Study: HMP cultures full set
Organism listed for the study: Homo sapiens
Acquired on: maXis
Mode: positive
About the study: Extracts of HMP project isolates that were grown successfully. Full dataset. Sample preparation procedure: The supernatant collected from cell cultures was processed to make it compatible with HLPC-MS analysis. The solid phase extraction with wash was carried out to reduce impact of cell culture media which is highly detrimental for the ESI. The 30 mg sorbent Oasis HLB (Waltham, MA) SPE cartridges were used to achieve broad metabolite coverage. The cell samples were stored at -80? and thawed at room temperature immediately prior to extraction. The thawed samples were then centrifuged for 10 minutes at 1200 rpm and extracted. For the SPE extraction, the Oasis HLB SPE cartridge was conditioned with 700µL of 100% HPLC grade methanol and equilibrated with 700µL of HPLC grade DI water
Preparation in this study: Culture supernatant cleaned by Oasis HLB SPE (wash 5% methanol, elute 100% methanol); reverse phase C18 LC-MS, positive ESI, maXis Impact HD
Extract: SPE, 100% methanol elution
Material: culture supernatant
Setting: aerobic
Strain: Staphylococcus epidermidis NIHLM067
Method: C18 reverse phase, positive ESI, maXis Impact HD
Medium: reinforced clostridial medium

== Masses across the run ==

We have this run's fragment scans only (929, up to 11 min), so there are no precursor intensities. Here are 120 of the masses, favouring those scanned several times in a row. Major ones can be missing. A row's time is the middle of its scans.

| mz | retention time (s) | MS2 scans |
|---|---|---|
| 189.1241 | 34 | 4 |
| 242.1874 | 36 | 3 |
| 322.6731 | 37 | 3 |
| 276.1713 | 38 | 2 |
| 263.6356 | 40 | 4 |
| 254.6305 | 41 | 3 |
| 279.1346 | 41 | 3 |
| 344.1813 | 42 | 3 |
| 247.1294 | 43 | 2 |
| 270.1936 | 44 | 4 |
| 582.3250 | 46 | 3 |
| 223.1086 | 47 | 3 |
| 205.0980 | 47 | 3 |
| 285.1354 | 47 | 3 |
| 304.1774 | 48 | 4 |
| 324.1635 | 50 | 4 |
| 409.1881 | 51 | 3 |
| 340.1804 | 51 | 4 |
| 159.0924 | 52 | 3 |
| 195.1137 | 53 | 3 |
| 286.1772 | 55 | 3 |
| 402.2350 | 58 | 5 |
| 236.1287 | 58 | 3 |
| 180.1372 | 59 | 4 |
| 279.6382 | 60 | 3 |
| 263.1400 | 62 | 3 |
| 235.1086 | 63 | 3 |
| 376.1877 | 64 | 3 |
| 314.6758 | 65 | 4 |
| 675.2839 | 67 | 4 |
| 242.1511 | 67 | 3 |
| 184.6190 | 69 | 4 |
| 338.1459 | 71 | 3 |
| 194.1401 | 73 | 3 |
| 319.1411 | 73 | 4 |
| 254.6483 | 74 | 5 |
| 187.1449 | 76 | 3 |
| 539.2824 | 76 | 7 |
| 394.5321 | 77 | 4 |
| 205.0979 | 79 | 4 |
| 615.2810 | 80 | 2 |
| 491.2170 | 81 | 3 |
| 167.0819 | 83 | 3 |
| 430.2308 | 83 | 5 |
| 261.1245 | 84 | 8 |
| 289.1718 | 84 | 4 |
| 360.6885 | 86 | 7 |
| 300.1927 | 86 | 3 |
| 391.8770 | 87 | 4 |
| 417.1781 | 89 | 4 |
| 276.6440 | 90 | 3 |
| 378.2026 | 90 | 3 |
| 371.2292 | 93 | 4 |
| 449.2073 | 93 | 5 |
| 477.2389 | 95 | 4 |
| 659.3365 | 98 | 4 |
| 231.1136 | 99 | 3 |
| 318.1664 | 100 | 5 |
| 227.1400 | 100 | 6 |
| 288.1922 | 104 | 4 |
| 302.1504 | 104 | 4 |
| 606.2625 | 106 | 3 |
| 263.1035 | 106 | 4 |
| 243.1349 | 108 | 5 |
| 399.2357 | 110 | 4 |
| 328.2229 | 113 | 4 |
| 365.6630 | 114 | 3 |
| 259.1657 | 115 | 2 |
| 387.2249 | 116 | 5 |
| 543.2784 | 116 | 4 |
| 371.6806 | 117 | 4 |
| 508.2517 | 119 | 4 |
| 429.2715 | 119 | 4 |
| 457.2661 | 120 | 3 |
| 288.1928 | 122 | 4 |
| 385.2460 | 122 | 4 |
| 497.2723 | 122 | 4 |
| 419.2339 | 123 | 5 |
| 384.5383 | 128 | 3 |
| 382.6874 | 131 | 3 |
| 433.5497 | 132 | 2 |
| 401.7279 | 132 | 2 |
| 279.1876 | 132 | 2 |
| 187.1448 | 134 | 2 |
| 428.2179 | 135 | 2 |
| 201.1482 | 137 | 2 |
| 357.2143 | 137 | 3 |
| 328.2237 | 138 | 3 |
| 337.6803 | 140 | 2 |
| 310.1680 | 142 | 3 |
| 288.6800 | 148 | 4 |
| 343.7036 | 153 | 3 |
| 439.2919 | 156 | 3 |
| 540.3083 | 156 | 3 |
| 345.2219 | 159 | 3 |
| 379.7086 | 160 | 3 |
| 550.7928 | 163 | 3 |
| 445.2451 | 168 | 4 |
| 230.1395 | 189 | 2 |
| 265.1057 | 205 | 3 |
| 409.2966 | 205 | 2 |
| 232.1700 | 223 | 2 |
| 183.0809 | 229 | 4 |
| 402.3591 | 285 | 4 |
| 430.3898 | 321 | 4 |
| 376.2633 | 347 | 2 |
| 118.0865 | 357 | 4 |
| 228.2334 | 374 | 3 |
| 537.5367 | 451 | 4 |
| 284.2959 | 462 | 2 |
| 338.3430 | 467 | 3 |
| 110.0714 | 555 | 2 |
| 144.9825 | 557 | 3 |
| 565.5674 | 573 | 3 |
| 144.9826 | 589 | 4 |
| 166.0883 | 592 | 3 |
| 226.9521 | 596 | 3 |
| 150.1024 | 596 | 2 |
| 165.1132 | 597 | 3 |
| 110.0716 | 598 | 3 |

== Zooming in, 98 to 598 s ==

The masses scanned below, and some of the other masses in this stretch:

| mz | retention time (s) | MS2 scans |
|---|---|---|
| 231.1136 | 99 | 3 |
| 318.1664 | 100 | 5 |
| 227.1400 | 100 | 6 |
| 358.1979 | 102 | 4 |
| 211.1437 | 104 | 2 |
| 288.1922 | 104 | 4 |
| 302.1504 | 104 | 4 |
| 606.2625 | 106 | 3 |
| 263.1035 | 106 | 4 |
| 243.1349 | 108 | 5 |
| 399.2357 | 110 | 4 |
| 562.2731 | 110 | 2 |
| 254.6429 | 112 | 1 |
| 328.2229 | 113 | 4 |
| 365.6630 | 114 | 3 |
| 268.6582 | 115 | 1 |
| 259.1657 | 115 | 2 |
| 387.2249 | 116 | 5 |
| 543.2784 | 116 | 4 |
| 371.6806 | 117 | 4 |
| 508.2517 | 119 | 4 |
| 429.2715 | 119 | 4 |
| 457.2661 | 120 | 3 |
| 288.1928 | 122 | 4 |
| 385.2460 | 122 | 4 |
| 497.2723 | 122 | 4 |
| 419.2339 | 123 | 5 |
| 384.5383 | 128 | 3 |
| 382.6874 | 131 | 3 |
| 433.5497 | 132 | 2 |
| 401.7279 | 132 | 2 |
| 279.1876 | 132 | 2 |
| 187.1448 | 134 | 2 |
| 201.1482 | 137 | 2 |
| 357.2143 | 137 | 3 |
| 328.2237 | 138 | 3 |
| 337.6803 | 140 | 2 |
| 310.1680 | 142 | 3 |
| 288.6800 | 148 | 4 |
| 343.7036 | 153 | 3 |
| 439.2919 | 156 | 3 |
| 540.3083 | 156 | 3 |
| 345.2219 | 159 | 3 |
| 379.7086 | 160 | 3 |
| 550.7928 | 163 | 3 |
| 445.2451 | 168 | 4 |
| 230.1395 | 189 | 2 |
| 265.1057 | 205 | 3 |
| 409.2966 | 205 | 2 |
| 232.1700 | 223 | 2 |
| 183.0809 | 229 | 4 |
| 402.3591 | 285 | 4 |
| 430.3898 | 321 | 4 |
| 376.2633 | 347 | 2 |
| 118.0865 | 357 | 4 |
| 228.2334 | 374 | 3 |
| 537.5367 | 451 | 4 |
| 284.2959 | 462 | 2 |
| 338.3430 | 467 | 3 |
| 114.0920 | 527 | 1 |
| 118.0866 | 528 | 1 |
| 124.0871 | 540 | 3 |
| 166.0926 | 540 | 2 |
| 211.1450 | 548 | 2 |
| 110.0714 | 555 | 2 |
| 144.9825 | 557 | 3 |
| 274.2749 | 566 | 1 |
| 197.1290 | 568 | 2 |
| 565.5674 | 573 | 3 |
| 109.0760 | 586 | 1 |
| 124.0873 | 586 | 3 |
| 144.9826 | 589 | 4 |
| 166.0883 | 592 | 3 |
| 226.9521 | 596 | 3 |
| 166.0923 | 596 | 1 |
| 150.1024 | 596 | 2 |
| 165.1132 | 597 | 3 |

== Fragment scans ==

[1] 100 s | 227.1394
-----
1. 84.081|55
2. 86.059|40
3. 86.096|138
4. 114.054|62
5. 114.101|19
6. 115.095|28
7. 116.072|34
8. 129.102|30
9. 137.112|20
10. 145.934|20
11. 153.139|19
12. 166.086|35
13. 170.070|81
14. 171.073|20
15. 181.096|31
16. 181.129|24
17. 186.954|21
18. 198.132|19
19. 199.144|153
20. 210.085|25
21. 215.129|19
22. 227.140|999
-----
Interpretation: Best ion formula, uncertain: C11H19N2O3+. (p = 0.87).
Fragment ions:
84.081 = C5H10N+
86.059 = C4H8NO+
86.096 = C5H12N+
114.054 = C5H8NO2+
129.102 = C6H13N2O+ loss of C5H6O2
153.139 = C9H17N2+ loss of C2H2O3
166.086 = C9H12NO2+ loss of C2H7NO
181.096 = C9H13N2O2+ loss of C2H6O
199.144 = C10H19N2O2+ loss of CO
227.140 = C11H19N2O3+ precursor
Structure candidates for C11H18N2O3 [M+H]+, most likely first:
cyclo(L-Leu-L-4-Hyp), CC(C)CC1NC(=O)C2CC(O)CN2C1=O, p=0.18
CCC1C(=O)NCCN1C1CCC1C(=O)O, p=0.04
CC(C)CC1N=C(O)C2CCC(O)N2C1=O, p=0.03
none of these, p=0.75

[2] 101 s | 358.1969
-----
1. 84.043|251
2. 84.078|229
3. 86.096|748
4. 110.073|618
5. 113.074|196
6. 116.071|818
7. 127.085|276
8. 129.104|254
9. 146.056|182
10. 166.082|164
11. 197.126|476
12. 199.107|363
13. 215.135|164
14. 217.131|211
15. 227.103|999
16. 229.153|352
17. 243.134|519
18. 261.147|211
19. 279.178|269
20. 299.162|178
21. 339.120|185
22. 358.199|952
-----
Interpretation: Precursor loses C5H7NO3 to 229.153. Low-mass fragments fit 116.071 C5H10NO2+, 86.096 C5H12N+. Candidate ion formulas, none certain: C16H28N3O6+ 0.19. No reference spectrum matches.

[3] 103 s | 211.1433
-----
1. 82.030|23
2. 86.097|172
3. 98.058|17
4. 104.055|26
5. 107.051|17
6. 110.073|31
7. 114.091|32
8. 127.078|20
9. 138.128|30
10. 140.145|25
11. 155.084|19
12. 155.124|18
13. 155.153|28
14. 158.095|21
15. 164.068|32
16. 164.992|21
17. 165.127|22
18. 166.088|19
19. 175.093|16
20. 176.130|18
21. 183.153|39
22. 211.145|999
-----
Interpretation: Low-mass fragments fit 155.153 C9H19N2+, 138.128 C9H16N+, 86.097 C5H12N+. Candidate ion formulas, none certain: C11H19N2O2+ 0.24. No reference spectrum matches.

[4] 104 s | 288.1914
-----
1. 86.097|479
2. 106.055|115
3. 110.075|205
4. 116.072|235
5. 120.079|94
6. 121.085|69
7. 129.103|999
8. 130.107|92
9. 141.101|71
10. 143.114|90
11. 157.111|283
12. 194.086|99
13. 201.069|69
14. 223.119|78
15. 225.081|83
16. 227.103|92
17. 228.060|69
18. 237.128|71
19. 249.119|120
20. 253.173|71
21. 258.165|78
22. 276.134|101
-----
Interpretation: Best ion formula, uncertain: C13H26N3O4+. (p = 0.60). Class: Carboxylic acids and derivatives.
Fragment ions:
86.097 = C5H12N+
121.085 = C5H13O3+
129.103 = C6H13N2O+
141.101 = C7H13N2O+
Structure candidates for C13H25N3O4 [M+H]+, most likely first:
Gly-Val-Ile, CCC(C)C(NC(=O)C(NC(=O)CN)C(C)C)C(=O)O, p=0.20
Gly-Ile-Val, CCC(C)C(NC(=O)CN)C(=O)NC(C(=O)O)C(C)C, p=0.08
Gly-Val-Leu, CC(C)CC(NC(=O)C(NC(=O)CN)C(C)C)C(=O)O, p=0.06
none of these, p=0.66

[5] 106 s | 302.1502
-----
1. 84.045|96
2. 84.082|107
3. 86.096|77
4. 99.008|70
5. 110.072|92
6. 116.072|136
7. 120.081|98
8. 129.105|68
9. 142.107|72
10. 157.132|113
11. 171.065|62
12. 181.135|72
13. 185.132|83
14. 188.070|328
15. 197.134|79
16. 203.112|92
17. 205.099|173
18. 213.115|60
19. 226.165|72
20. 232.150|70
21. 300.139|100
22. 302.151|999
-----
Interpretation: Composition C16H20N3O3+; not identified further. This scan alone may not settle the call.

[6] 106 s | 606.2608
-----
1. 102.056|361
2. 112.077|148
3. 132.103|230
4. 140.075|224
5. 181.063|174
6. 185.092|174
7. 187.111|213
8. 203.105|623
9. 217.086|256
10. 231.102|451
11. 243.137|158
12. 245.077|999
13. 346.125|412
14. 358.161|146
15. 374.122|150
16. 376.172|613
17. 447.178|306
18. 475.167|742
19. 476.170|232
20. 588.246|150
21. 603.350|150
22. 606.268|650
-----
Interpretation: Precursor loses H2O to 588.246. Low-mass fragments fit 102.056 C4H8NO2+. No formula scored well. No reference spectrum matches.

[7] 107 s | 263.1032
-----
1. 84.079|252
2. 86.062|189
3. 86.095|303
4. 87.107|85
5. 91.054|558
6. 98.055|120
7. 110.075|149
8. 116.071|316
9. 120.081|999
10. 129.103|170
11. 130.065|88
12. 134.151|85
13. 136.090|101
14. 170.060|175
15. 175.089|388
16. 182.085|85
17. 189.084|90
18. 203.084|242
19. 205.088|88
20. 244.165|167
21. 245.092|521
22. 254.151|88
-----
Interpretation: C13H15N2O4+; most likely C13H14N2O4 as [M+H]+. No structure assigned. (p = 0.79).
Fragment ions:
91.054 = C7H7+
116.071 = C5H10NO2+
130.065 = C9H8N+
170.060 = C11H8NO+ loss of C2H7NO3
245.092 = C13H13N2O3+ loss of H2O
Structure candidates, most likely first:
O=C(O)CC1NC(=O)C(Cc2ccccc2)NC1=O as [M+H]+, p=0.19
Asp-Phe, NC(CC(=O)O)C(=O)NC(Cc1ccccc1)C(=O)O as [M+H-H2O]+, p=0.04
none of these, p=0.77

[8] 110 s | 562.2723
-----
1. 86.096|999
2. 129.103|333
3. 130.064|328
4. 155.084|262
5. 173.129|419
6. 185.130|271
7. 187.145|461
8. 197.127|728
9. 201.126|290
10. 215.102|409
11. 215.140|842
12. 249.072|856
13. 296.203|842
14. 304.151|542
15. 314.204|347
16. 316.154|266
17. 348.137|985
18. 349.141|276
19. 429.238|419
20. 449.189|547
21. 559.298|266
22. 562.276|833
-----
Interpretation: Low-mass fragments fit 130.064 C9H8N+, 86.096 C5H12N+. No formula scored well. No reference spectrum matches.

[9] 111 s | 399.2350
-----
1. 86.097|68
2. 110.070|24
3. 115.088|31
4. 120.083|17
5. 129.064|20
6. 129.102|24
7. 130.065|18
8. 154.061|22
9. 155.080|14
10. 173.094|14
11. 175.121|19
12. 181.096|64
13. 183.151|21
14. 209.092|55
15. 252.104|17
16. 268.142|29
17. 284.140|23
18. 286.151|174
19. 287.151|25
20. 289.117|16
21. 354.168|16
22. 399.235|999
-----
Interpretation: C17H31N6O5+; most likely C17H30N6O5 as [M+H]+. No structure assigned. This scan alone may not settle the call. (p = 0.75).
Fragment ions:
86.097 = C5H12N+
110.070 = C5H8N3+
129.102 = C6H13N2O+
130.065 = C9H8N+
154.061 = C6H8N3O2+
155.080 = C7H11N2O2+
181.096 = C9H13N2O2+
209.092 = C10H13N2O3+
284.140 = C16H18N3O2+
286.151 = C11H20N5O4+
287.151 = C15H19N4O2+
399.235 = C17H31N6O5+ precursor

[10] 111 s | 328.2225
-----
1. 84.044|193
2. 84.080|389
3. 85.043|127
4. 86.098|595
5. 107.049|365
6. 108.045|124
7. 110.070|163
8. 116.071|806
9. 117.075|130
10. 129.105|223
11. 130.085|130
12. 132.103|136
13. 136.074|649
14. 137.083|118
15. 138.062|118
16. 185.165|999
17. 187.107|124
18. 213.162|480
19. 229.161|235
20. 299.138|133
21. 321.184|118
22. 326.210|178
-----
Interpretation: Best ion formula, uncertain: C16H30N3O4+. (p = 0.84).
Fragment ions:
84.044 = C4H6NO+
84.080 = C5H10N+
107.049 = C7H7O+
108.045 = C6H6NO+
110.070 = C5H8N3+
116.071 = C5H10NO2+
130.085 = C6H12NO2+
136.074 = C8H10NO+
137.083 = C8H11NO+•
185.165 = C10H21N2O+
187.107 = C8H15N2O3+
Structure candidates for C16H29N3O4 [M+H]+, most likely first:
Leu-Val-Pro, CC(C)CC(N)C(=O)NC(C(=O)N1CCCC1C(=O)O)C(C)C, p=0.28
Ile-Val-Pro, CCC(C)C(N)C(=O)NC(C(=O)N1CCCC1C(=O)O)C(C)C, p=0.14
Val-Ile-Pro, CCC(C)C(NC(=O)C(N)C(C)C)C(=O)N1CCCC1C(=O)O, p=0.09
Val-Leu-Pro, CC(C)CC(NC(=O)C(N)C(C)C)C(=O)N1CCCC1C(=O)O, p=0.06
none of these, p=0.43

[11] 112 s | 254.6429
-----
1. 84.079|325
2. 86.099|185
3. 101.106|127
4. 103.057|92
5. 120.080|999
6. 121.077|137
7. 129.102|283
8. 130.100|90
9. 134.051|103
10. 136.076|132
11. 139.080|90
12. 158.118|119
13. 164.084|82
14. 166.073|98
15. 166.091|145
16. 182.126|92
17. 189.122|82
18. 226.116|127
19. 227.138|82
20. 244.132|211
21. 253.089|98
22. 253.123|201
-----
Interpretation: No formula scored well. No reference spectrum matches.

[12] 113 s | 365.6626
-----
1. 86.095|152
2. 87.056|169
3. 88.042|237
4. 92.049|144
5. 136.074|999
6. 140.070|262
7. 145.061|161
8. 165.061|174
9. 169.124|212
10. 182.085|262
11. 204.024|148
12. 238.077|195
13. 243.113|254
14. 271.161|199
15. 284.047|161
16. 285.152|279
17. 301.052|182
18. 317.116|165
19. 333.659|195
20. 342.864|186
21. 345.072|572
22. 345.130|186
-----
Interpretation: Low-mass fragments fit 92.049 C6H6N+, 87.056 C3H7N2O+, 86.095 C5H12N+. No formula scored well. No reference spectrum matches.

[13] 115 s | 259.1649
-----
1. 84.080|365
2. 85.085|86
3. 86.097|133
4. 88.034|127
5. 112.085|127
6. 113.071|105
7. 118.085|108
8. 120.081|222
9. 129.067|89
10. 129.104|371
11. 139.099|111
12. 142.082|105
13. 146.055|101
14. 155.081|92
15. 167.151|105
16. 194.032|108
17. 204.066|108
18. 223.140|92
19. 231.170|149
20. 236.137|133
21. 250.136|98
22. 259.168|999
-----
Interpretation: Precursor loses CO to 231.170. Low-mass fragments fit 118.085 C5H12NO2+, 113.071 C5H9N2O+, 86.097 C5H12N+, 84.080 C5H10N+. No formula scored well. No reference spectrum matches.

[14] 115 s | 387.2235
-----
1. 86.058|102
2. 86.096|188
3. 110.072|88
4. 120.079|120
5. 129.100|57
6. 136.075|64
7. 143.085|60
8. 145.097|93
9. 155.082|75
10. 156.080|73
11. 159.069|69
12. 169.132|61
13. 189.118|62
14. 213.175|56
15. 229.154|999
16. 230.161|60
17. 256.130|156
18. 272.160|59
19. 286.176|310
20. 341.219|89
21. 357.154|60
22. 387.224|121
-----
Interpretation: C17H31N4O6+; most likely C17H30N4O6 as [M+H]+. No structure assigned. (p = 0.83).
Fragment ions:
86.096 = C5H12N+
110.072 = C5H8N3+
136.075 = C8H10NO+
143.085 = C11H11+
145.097 = C6H13N2O2+
155.082 = C7H11N2O2+
156.080 = C11H10N+
169.132 = C9H17N2O+
229.154 = C11H21N2O3+
272.160 = C12H22N3O4+
286.176 = C13H24N3O4+
341.219 = C16H29N4O4+ loss of CH2O2
387.224 = C17H31N4O6+ precursor
Structure candidates for C17H30N4O6 [M+H]+, most likely first:
CCC(C)C(NC(=O)C1CCCN1C(=O)CNC(=O)C(N)C(C)O)C(=O)O (in silico), p=0.10
none of these, p=0.90

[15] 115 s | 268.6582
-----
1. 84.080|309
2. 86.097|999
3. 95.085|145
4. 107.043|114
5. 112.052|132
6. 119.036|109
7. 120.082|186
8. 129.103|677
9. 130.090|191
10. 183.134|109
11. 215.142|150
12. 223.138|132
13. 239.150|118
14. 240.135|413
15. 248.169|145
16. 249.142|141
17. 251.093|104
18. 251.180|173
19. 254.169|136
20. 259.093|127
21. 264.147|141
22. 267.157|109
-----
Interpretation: No formula scored well. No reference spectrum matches.

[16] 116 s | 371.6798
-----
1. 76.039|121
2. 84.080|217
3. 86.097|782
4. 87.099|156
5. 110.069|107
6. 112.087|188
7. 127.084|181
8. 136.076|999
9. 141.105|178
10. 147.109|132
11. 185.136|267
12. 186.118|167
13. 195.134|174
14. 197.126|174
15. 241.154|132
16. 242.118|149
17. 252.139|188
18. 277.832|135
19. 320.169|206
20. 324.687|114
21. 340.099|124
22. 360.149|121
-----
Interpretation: Low-mass fragments fit 136.076 C8H10NO+, 84.080 C5H10N+, 76.039 C2H6NO2+. No formula scored well. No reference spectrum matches.

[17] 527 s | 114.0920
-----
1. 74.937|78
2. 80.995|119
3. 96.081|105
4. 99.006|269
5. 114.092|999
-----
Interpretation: Composition C6H12NO+; not identified further. This scan alone may not settle the call.

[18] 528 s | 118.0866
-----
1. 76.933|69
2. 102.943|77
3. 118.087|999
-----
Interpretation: Best ion formula, uncertain: C5H12NO2+. This scan alone may not settle the call.

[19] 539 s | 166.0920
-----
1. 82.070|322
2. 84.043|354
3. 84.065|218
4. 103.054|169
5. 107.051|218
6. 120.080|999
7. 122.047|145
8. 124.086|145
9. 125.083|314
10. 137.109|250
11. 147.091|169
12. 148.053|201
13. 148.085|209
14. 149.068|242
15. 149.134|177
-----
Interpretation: No formula scored well. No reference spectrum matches.

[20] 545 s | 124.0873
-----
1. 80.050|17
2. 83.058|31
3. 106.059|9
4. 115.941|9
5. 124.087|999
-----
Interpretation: Best ion formula, uncertain: C6H10N3+.

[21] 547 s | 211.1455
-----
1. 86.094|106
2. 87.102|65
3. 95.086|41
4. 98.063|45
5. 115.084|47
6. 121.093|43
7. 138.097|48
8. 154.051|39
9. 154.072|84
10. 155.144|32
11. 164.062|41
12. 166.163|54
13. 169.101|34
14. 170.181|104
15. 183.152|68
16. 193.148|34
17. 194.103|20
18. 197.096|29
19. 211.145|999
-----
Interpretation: Composition C11H19N2O2+; not identified further. This scan alone may not settle the call.

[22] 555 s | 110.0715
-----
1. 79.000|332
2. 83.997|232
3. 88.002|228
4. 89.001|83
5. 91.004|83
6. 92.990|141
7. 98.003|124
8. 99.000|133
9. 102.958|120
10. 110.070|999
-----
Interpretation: Composition C5H8N3+; not identified further. This scan alone may not settle the call.

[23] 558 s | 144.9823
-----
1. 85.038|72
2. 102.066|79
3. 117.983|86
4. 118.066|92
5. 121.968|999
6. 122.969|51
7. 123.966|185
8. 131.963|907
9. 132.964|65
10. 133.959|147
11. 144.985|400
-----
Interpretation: Reads as inorganic or metal-containing ion. (p = 0.80)

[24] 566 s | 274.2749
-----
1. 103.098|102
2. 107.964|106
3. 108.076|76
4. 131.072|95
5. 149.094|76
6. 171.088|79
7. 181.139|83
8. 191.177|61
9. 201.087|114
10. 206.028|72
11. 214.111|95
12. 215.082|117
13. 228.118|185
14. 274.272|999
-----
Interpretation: Best ion formula, uncertain: C16H36NO2+. This scan alone may not settle the call.

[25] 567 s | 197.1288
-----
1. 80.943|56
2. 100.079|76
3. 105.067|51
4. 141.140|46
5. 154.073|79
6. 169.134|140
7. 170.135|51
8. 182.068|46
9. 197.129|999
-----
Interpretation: C10H17N2O2+; most likely C10H16N2O2 as [M+H]+. No structure assigned.

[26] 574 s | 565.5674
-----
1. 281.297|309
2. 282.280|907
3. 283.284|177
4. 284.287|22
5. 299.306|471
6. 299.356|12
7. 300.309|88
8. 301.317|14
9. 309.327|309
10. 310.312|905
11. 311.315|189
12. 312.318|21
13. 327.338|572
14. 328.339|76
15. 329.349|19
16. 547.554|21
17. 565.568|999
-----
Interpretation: Likely N-[2-(hexadecanoylamino)ethyl]octadecanamide, CCCCCCCCCCCCCCCCCC(=O)NCCNC(=O)CCCCCCCCCCCCCCC or a close isomer (C36H72N2O2, [M+H]+). (p = 0.73). Class: Fatty Acyls.
Fragment ions:
282.280 = C18H36NO+
299.306 = C18H39N2O+
309.327 = C20H41N2+
327.338 = C20H43N2O+
565.568 = C36H73N2O2+ precursor

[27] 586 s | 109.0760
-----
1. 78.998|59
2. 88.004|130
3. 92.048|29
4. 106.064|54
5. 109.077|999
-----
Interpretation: C6H9N2+; most likely C6H8N2 as [M+H]+. No structure assigned.

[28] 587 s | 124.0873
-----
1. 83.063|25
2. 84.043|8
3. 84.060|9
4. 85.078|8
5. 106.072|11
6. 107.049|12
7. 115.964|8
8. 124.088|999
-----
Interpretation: Composition C6H10N3+; not identified further. This scan alone may not settle the call.

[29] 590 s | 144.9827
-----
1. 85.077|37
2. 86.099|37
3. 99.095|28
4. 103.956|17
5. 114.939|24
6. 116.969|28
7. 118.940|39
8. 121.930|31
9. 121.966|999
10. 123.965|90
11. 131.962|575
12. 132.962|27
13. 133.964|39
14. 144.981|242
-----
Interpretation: Reads as inorganic or metal-containing ion. (p = 0.80)

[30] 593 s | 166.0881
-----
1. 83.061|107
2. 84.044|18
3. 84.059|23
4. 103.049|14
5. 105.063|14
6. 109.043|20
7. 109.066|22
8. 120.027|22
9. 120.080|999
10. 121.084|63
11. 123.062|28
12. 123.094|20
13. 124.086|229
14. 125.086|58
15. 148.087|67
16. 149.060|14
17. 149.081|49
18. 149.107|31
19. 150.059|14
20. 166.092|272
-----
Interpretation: Best ion formula, uncertain: C6H16NO2S+. This scan alone may not settle the call.

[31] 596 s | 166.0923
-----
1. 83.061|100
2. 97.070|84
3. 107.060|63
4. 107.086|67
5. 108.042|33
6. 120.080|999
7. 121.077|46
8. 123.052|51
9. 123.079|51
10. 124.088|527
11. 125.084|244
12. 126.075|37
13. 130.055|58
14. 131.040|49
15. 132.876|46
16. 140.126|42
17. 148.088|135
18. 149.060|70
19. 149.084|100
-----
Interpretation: No formula scored well. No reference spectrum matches.

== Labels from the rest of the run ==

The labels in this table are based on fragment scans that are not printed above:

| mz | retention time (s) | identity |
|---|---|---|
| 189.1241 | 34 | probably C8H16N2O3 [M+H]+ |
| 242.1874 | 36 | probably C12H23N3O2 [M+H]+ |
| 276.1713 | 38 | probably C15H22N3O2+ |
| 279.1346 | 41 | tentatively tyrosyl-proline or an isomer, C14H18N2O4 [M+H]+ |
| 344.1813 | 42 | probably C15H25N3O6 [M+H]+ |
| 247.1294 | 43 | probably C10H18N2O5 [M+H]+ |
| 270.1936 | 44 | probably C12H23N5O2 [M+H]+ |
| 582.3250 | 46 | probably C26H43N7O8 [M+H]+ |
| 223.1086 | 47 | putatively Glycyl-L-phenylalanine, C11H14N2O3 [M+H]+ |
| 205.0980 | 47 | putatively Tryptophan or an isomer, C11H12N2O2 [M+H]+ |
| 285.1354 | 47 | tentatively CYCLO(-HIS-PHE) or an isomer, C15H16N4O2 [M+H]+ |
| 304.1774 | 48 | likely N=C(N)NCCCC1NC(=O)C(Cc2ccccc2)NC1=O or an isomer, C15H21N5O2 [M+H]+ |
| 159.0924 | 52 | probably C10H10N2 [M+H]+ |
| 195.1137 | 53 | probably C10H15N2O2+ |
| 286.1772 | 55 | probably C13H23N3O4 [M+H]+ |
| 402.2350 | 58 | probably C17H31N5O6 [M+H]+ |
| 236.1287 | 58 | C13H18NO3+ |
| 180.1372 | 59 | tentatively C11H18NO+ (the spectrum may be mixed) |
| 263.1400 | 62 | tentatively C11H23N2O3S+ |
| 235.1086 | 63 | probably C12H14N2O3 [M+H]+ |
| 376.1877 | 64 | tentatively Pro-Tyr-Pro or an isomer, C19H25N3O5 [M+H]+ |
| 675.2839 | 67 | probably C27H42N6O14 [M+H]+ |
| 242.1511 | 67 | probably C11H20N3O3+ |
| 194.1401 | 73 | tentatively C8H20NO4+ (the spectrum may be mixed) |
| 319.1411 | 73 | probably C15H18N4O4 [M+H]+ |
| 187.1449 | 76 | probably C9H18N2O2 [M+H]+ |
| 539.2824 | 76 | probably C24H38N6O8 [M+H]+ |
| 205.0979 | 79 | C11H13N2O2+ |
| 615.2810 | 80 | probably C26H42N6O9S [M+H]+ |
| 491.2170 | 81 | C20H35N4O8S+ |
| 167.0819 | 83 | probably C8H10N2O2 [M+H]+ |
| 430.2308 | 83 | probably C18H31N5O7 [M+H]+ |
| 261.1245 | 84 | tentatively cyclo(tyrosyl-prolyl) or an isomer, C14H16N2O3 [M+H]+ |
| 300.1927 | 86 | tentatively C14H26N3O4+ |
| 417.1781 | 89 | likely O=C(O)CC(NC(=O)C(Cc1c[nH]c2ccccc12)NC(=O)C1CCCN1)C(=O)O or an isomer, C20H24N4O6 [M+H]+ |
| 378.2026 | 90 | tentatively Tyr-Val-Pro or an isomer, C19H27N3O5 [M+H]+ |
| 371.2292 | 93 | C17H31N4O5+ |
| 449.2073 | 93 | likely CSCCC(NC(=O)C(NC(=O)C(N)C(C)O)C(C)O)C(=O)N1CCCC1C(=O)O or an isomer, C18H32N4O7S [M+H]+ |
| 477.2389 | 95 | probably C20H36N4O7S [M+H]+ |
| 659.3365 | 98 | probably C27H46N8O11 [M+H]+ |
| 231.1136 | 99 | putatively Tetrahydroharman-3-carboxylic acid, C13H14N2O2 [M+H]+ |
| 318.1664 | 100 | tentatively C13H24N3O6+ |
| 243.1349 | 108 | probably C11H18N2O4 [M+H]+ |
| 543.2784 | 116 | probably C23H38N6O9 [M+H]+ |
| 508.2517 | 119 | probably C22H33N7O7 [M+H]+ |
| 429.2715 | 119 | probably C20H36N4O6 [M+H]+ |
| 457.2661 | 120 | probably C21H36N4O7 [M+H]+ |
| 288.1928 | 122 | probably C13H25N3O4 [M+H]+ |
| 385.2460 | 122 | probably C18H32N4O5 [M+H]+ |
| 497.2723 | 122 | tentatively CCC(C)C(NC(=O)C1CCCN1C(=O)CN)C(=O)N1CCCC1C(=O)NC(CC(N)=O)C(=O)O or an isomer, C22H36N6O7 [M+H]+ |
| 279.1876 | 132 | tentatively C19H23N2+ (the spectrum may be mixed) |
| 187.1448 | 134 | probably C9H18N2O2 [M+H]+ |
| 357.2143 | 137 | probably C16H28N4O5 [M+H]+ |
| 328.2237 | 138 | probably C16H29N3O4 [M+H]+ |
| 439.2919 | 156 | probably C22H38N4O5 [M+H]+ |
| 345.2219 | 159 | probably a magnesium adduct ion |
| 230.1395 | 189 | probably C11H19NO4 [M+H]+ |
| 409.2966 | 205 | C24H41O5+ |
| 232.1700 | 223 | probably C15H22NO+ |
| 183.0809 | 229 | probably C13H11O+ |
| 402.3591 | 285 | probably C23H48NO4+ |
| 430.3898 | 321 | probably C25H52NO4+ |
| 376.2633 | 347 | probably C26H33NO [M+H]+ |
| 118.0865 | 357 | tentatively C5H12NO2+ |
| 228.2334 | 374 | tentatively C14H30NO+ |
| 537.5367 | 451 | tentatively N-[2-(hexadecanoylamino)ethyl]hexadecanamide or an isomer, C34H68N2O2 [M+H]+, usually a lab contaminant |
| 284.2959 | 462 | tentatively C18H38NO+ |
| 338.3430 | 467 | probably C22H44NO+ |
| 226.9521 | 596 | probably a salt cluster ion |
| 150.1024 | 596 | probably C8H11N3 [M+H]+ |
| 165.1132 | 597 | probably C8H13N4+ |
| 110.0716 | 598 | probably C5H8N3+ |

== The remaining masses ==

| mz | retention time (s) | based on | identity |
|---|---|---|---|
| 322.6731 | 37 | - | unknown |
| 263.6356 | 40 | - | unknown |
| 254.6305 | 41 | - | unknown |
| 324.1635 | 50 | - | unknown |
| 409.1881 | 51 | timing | probably [2M+H]+ of the molecule that gives 205.0980 (putatively Tryptophan or an isomer) |
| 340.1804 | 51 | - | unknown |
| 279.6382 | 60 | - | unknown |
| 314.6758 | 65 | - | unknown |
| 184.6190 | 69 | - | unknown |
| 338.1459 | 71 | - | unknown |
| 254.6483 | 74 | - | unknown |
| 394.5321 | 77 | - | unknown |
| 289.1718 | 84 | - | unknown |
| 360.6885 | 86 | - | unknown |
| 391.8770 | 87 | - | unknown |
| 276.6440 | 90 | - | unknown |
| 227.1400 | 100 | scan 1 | tentatively C11H19N2O3+ |
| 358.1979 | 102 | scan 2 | unknown |
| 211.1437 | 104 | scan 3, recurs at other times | unknown (perhaps background, or a peak's tail) |
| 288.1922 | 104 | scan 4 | tentatively C13H26N3O4+ |
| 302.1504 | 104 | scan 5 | probably C16H20N3O3+ |
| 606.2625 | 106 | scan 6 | unknown |
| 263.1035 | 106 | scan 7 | probably C13H14N2O4 [M+H]+ |
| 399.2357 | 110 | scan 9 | probably C17H30N6O5 [M+H]+ |
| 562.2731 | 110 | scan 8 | unknown |
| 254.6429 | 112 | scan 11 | unknown |
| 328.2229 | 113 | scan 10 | tentatively C16H30N3O4+ |
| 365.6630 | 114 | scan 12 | unknown |
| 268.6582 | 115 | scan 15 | unknown |
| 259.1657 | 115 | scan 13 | unknown |
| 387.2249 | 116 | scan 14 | probably C17H30N4O6 [M+H]+ |
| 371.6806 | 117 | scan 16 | unknown |
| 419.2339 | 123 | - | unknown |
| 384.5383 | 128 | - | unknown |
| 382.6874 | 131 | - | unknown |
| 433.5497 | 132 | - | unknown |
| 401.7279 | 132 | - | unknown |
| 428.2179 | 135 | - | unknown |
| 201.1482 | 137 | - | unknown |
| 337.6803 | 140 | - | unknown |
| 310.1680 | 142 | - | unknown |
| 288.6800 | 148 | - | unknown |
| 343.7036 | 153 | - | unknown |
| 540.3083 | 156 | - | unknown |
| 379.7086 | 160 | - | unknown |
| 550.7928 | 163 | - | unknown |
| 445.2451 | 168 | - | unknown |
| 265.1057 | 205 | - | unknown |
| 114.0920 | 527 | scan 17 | probably C6H12NO+ |
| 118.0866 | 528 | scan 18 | tentatively C5H12NO2+ |
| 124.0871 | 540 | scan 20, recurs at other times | tentatively C6H10N3+ (perhaps background, or a peak's tail) |
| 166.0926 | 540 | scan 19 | unknown |
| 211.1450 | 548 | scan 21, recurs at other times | probably C11H19N2O2+ (perhaps background, or a peak's tail) |
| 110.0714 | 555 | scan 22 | probably C5H8N3+ |
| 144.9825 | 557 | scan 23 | probably an inorganic or metal-containing ion |
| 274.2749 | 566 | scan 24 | tentatively C16H36NO2+ |
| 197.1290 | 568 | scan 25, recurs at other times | probably C10H16N2O2 [M+H]+ (perhaps background, or a peak's tail) |
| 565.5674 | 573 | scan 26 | likely N-[2-(hexadecanoylamino)ethyl]octadecanamide or an isomer, C36H72N2O2 [M+H]+, usually a lab contaminant |
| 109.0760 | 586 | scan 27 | probably C6H8N2 [M+H]+ |
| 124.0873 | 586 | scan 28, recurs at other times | probably C6H10N3+ (perhaps background, or a peak's tail) |
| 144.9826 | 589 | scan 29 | probably an inorganic or metal-containing ion |
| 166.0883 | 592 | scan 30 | tentatively C6H16NO2S+ |
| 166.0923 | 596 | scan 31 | unknown |

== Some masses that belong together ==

- At 47 s, 2 masses probably come from one molecule, putatively Tryptophan or an isomer (C11H12N2O2): 205.0980 [M+H]+ and 409.1881 [2M+H]+.